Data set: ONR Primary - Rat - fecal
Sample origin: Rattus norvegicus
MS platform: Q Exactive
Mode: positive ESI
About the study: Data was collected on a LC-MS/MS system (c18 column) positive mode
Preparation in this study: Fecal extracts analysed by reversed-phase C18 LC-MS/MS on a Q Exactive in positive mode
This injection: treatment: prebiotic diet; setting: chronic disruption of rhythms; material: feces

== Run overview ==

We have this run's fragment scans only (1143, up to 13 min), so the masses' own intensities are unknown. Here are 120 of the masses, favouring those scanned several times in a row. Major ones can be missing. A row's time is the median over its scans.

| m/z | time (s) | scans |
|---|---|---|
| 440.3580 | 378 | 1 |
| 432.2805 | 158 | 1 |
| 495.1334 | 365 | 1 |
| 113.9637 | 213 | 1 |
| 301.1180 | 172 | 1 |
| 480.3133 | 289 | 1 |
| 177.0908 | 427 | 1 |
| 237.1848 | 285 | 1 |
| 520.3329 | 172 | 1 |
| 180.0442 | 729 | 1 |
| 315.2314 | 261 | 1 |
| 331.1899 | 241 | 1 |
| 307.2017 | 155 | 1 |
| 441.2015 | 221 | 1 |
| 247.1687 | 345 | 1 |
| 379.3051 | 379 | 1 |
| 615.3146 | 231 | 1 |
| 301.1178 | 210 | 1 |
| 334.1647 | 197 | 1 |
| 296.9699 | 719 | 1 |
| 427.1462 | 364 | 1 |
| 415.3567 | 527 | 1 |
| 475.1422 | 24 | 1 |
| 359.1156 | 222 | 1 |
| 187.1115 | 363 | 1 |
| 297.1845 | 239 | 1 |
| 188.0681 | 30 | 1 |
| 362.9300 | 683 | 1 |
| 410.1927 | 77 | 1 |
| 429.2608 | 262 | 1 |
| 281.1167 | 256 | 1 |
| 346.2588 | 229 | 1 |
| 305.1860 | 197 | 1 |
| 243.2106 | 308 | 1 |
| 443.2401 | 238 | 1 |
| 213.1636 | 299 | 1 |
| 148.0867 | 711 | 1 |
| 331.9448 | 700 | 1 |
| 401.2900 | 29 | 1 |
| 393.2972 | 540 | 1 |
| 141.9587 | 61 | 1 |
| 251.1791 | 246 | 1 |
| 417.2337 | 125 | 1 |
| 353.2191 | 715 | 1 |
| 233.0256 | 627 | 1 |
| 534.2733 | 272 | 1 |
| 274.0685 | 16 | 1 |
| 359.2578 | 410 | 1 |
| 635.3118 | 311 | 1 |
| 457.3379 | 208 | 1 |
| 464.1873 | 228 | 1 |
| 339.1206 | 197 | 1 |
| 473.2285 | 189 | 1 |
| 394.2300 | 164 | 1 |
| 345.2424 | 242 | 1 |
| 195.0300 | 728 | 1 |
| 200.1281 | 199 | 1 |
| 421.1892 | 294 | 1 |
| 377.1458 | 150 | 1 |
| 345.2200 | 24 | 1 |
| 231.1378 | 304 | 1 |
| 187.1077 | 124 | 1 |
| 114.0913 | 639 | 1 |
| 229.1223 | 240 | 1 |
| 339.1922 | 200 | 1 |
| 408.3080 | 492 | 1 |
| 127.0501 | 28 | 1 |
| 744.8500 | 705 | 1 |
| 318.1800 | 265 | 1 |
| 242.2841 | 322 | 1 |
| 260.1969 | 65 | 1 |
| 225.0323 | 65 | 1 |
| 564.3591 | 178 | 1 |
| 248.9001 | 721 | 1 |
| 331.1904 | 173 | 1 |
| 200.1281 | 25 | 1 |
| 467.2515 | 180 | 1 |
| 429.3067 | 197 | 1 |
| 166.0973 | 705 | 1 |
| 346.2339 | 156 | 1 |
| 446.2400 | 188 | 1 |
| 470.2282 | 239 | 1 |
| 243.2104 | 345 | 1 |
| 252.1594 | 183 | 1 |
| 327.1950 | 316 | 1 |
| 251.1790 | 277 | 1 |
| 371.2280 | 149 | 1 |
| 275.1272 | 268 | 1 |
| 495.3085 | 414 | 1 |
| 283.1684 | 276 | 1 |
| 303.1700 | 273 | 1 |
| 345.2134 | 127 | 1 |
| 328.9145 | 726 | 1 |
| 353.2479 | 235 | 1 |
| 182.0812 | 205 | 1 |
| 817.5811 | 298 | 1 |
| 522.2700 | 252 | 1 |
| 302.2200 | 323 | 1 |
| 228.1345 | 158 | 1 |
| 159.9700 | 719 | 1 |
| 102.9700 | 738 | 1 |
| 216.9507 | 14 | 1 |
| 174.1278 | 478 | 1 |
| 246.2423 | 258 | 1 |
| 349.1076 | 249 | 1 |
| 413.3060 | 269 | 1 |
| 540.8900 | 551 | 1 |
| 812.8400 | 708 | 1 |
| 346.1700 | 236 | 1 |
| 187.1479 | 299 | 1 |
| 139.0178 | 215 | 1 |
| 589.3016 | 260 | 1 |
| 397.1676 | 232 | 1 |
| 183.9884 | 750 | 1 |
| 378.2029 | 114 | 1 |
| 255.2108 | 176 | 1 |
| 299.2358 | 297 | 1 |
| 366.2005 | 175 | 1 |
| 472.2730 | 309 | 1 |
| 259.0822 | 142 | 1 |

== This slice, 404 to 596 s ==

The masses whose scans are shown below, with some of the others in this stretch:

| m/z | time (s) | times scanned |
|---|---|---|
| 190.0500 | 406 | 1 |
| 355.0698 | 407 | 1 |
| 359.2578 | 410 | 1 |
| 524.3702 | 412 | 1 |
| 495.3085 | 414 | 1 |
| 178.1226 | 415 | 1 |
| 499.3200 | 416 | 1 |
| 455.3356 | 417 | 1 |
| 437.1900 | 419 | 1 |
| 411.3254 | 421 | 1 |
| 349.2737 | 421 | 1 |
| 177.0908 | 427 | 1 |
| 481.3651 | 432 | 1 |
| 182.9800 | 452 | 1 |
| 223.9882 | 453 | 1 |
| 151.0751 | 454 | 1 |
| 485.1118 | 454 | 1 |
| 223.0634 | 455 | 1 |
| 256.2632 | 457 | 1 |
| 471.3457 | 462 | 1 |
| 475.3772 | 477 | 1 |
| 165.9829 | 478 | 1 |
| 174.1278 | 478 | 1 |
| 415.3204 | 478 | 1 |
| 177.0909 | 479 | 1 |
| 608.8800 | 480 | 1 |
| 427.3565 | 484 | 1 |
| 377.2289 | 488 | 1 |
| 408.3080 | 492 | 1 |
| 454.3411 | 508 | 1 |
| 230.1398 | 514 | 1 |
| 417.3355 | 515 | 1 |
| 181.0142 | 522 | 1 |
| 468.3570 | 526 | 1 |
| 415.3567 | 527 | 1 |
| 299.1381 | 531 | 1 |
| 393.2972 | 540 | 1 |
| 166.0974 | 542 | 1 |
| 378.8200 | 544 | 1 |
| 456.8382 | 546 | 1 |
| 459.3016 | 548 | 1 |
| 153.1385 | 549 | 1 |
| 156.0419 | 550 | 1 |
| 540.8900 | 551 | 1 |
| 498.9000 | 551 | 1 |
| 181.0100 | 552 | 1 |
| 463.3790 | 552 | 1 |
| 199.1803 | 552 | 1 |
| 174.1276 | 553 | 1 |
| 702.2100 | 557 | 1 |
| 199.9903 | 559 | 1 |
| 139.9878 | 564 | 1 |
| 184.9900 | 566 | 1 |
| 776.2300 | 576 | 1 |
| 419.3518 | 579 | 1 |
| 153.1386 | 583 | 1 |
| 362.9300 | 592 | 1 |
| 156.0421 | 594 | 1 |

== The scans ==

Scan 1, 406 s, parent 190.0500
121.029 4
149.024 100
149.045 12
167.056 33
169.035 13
Best ion formula, uncertain: C10H8NO3+. Estimated probability 0.66.
Peak assignments:
  121.029 C7H5O2+
  149.024 C8H5O3+

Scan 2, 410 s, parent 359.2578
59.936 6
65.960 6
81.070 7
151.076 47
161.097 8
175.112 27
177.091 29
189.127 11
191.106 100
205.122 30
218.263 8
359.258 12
Ion formula C23H35O3+; adduct and structure open. Estimated probability 1.00.
Peak assignments:
  81.070 C6H9+
  151.076 C9H11O2+
  161.097 C11H13O+
  175.112 C12H15O+
  177.091 C11H13O2+
  189.127 C13H17O+
  191.106 C12H15O2+
  205.122 C13H17O2+
  359.258 C23H35O3+ precursor

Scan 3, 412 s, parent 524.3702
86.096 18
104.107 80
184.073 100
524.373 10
Lipid: LPC 18:0 (C26H54NO7P, [M+H]+). The spectrum gives chain length, not branching or attachment site.
Peak assignments:
  86.096 C5H12N+
  104.107 C5H14NO+
  184.073 C5H15NO4P+
  524.373 C26H55NO7P+ precursor

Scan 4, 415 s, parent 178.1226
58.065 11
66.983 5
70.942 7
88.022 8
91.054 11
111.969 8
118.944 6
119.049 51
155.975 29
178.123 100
Ion formula C11H16NO+; adduct and structure open. Estimated probability 1.00.
Possible structures for C11H16NO [M]+ (probability):
  trimethyl(phenacyl)azanium, C[N+](C)(C)CC(=O)c1ccccc1, p=0.23
  (3-formylphenyl)methyl-trimethylazanium, C[N+](C)(C)Cc1cccc(C=O)c1, p=0.18
  (2-formylphenyl)methyl-trimethylazanium, C[N+](C)(C)Cc1ccccc1C=O, p=0.17
  (4-formylphenyl)methyl-trimethylazanium, C[N+](C)(C)Cc1ccc(C=O)cc1, p=0.04
  not listed, p=0.38
Peak assignments:
  58.065 C3H8N+
  91.054 C7H7+
  119.049 C8H7O+
  178.123 C11H16NO+ precursor

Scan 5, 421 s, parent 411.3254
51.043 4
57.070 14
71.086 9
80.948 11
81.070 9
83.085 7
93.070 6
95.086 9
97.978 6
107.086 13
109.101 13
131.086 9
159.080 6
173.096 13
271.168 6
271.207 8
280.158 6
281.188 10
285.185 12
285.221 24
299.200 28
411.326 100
Ion formula C28H43O2+; adduct and structure open. Estimated probability 0.98.
Peak assignments:
  57.070 C4H9+
  71.086 C5H11+
  81.070 C6H9+
  83.085 C6H11+
  93.070 C7H9+
  95.086 C7H11+
  107.086 C8H11+
  109.101 C8H13+
  131.086 C10H11+
  159.080 C11H11O+
  173.096 C12H13O+
  285.185 C19H25O2+
  285.221 C20H29O+
  299.200 C20H27O2+
  411.326 C28H43O2+ precursor

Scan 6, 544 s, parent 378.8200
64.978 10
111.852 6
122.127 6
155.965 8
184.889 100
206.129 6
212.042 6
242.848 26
Likely inorganic or metal-containing ion. Estimated probability 0.80.

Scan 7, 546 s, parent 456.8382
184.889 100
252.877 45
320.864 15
Likely inorganic or metal-containing ion. Estimated probability 0.80.

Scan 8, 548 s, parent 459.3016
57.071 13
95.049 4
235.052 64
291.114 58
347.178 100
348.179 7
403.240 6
Likely formula C28H43O3P ([M+H]+, ion C28H44O3P+). Estimated probability 0.89. Likely class: Benzene and substituted derivatives.
Possible structures for C28H43O3P [M+H]+ (probability):
  bis(2,4-ditert-butylphenyl) hydrogen phosphite, CC(C)(C)c1ccc(OP(O)Oc2ccc(C(C)(C)C)cc2C(C)(C)C)c(C(C)(C)C)c1, p=0.49
  bis(3,5-ditert-butylphenyl) hydrogen phosphite, CC(C)(C)c1cc(OP(O)Oc2cc(C(C)(C)C)cc(C(C)(C)C)c2)cc(C(C)(C)C)c1, p=0.03
  bis(3,4-ditert-butylphenyl) hydrogen phosphite, CC(C)(C)c1ccc(OP(O)Oc2ccc(C(C)(C)C)c(C(C)(C)C)c2)cc1C(C)(C)C, p=0.03
  not listed, p=0.45
Peak assignments:
  57.071 C4H9+
  235.052 C12H12O3P+
  291.114 C16H20O3P+
  347.178 C20H28O3P+
  403.240 C24H36O3P+

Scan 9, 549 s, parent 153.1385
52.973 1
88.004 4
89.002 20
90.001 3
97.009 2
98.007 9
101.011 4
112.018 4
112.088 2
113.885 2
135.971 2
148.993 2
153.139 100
Ion formula C9H17N2+; adduct and structure open. This ion alone may not settle the call.

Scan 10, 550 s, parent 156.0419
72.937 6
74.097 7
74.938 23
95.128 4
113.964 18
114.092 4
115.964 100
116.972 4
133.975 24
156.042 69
Likely inorganic or metal-containing ion. Estimated probability 0.80.

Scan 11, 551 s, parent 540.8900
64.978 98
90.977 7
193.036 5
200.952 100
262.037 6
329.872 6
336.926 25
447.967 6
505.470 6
Likely inorganic or metal-containing ion. Estimated probability 0.80.

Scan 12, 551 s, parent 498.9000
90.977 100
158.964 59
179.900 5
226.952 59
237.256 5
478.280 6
Likely salt cluster ion. Estimated probability 0.96.

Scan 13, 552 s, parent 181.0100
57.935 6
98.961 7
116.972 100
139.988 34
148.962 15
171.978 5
Likely inorganic or metal-containing ion. Estimated probability 0.80.

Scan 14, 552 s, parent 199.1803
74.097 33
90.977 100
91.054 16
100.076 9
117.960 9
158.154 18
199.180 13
Best ion formula, uncertain: C11H23N2O+. Much of the strong signal is not assigned to this ion.

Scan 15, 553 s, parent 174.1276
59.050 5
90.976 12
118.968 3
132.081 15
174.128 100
Likely formula C12H15N ([M+H]+, ion C12H16N+).

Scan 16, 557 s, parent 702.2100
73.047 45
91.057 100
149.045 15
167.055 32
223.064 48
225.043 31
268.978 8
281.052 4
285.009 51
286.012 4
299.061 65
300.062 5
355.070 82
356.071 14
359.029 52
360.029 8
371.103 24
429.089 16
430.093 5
Likely siloxane background ion. Estimated probability 0.95.

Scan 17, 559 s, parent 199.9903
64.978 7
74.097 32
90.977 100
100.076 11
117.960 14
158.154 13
Likely inorganic or metal-containing ion. Estimated probability 0.80.

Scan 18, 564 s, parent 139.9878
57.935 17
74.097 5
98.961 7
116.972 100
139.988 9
Likely inorganic or metal-containing ion. Estimated probability 0.80.

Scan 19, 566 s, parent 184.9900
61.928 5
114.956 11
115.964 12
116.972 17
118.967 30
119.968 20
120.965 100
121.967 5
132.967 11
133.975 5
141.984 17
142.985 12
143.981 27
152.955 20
Likely inorganic or metal-containing ion. Estimated probability 0.80.

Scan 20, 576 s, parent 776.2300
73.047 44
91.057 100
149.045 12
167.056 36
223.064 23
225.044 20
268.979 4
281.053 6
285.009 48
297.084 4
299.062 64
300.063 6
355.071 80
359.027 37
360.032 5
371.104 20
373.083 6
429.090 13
Likely siloxane background ion. Estimated probability 0.95.

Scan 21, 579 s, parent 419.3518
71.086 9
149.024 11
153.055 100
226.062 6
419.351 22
Likely formula C27H46O3 ([M+H]+, ion C27H47O3+). Estimated probability 0.87.
Possible structures for C27H46O3 [M+H]+ (probability):
  CCCCCCCCCCCCCCCCCCCCC1=CC(=O)C=C(OC)C1=O (in silico), p=0.08
  COc1c(O)cc(O)cc1CCC(C)CCCC(C)CCCC(C)CCC=C(C)C, p=0.04
  not listed, p=0.88
Peak assignments:
  71.086 C5H11+
  153.055 C8H9O3+
  419.351 C27H47O3+ precursor

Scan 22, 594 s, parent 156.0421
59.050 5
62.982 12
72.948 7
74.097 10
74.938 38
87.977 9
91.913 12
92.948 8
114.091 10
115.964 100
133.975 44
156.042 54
Likely inorganic or metal-containing ion. Estimated probability 0.80.

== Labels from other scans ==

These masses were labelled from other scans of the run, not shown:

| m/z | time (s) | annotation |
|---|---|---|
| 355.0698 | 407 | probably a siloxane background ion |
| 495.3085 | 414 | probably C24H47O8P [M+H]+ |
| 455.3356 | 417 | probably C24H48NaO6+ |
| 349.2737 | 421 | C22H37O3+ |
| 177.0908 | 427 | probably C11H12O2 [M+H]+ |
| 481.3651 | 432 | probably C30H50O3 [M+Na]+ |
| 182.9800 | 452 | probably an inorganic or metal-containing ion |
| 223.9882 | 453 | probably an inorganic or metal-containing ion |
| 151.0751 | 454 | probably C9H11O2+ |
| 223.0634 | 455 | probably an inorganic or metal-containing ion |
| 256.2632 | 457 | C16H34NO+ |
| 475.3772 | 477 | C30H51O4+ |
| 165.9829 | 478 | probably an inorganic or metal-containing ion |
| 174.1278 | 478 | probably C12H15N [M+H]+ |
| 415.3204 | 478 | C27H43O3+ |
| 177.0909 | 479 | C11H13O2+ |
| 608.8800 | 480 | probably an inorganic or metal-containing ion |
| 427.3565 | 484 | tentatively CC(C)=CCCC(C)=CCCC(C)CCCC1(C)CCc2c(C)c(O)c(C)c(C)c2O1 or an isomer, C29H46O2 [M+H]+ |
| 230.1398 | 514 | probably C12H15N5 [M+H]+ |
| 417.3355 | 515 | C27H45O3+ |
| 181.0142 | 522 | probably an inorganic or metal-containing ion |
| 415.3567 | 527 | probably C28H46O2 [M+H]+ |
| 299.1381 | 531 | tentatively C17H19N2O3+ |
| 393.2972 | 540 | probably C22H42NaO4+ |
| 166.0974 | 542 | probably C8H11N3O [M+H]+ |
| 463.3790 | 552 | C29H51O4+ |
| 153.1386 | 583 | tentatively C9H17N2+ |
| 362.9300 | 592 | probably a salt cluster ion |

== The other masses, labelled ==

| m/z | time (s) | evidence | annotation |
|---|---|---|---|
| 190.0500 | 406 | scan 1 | tentatively C10H8NO3+ |
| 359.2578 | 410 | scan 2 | C23H35O3+ |
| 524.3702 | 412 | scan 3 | LPC 18:0, C26H54NO7P [M+H]+ |
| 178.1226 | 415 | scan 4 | C11H16NO+ |
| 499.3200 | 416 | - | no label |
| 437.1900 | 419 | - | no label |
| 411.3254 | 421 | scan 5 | C28H43O2+ |
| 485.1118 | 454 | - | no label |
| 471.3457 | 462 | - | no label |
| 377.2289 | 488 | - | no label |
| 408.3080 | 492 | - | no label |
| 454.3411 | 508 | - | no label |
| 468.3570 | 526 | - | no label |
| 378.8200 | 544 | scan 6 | probably an inorganic or metal-containing ion |
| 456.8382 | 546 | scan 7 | probably an inorganic or metal-containing ion |
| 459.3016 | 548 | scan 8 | probably C28H43O3P [M+H]+ |
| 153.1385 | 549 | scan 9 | probably C9H17N2+ |
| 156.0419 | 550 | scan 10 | probably an inorganic or metal-containing ion |
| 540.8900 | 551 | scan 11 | probably an inorganic or metal-containing ion |
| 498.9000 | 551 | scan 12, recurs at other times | probably a salt cluster ion (perhaps background, or a peak's tail) |
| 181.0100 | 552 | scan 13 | probably an inorganic or metal-containing ion |
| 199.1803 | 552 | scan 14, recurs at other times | tentatively C11H23N2O+ (the spectrum may be mixed) (perhaps background, or a peak's tail) |
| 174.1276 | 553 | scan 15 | probably C12H15N [M+H]+ |
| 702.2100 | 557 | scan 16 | probably a siloxane background ion |
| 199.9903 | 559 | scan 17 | probably an inorganic or metal-containing ion |
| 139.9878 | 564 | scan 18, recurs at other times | probably an inorganic or metal-containing ion (perhaps background, or a peak's tail) |
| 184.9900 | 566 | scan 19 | probably an inorganic or metal-containing ion |
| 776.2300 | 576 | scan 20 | probably a siloxane background ion |
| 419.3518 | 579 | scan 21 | probably C27H46O3 [M+H]+ |
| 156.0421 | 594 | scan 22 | probably an inorganic or metal-containing ion |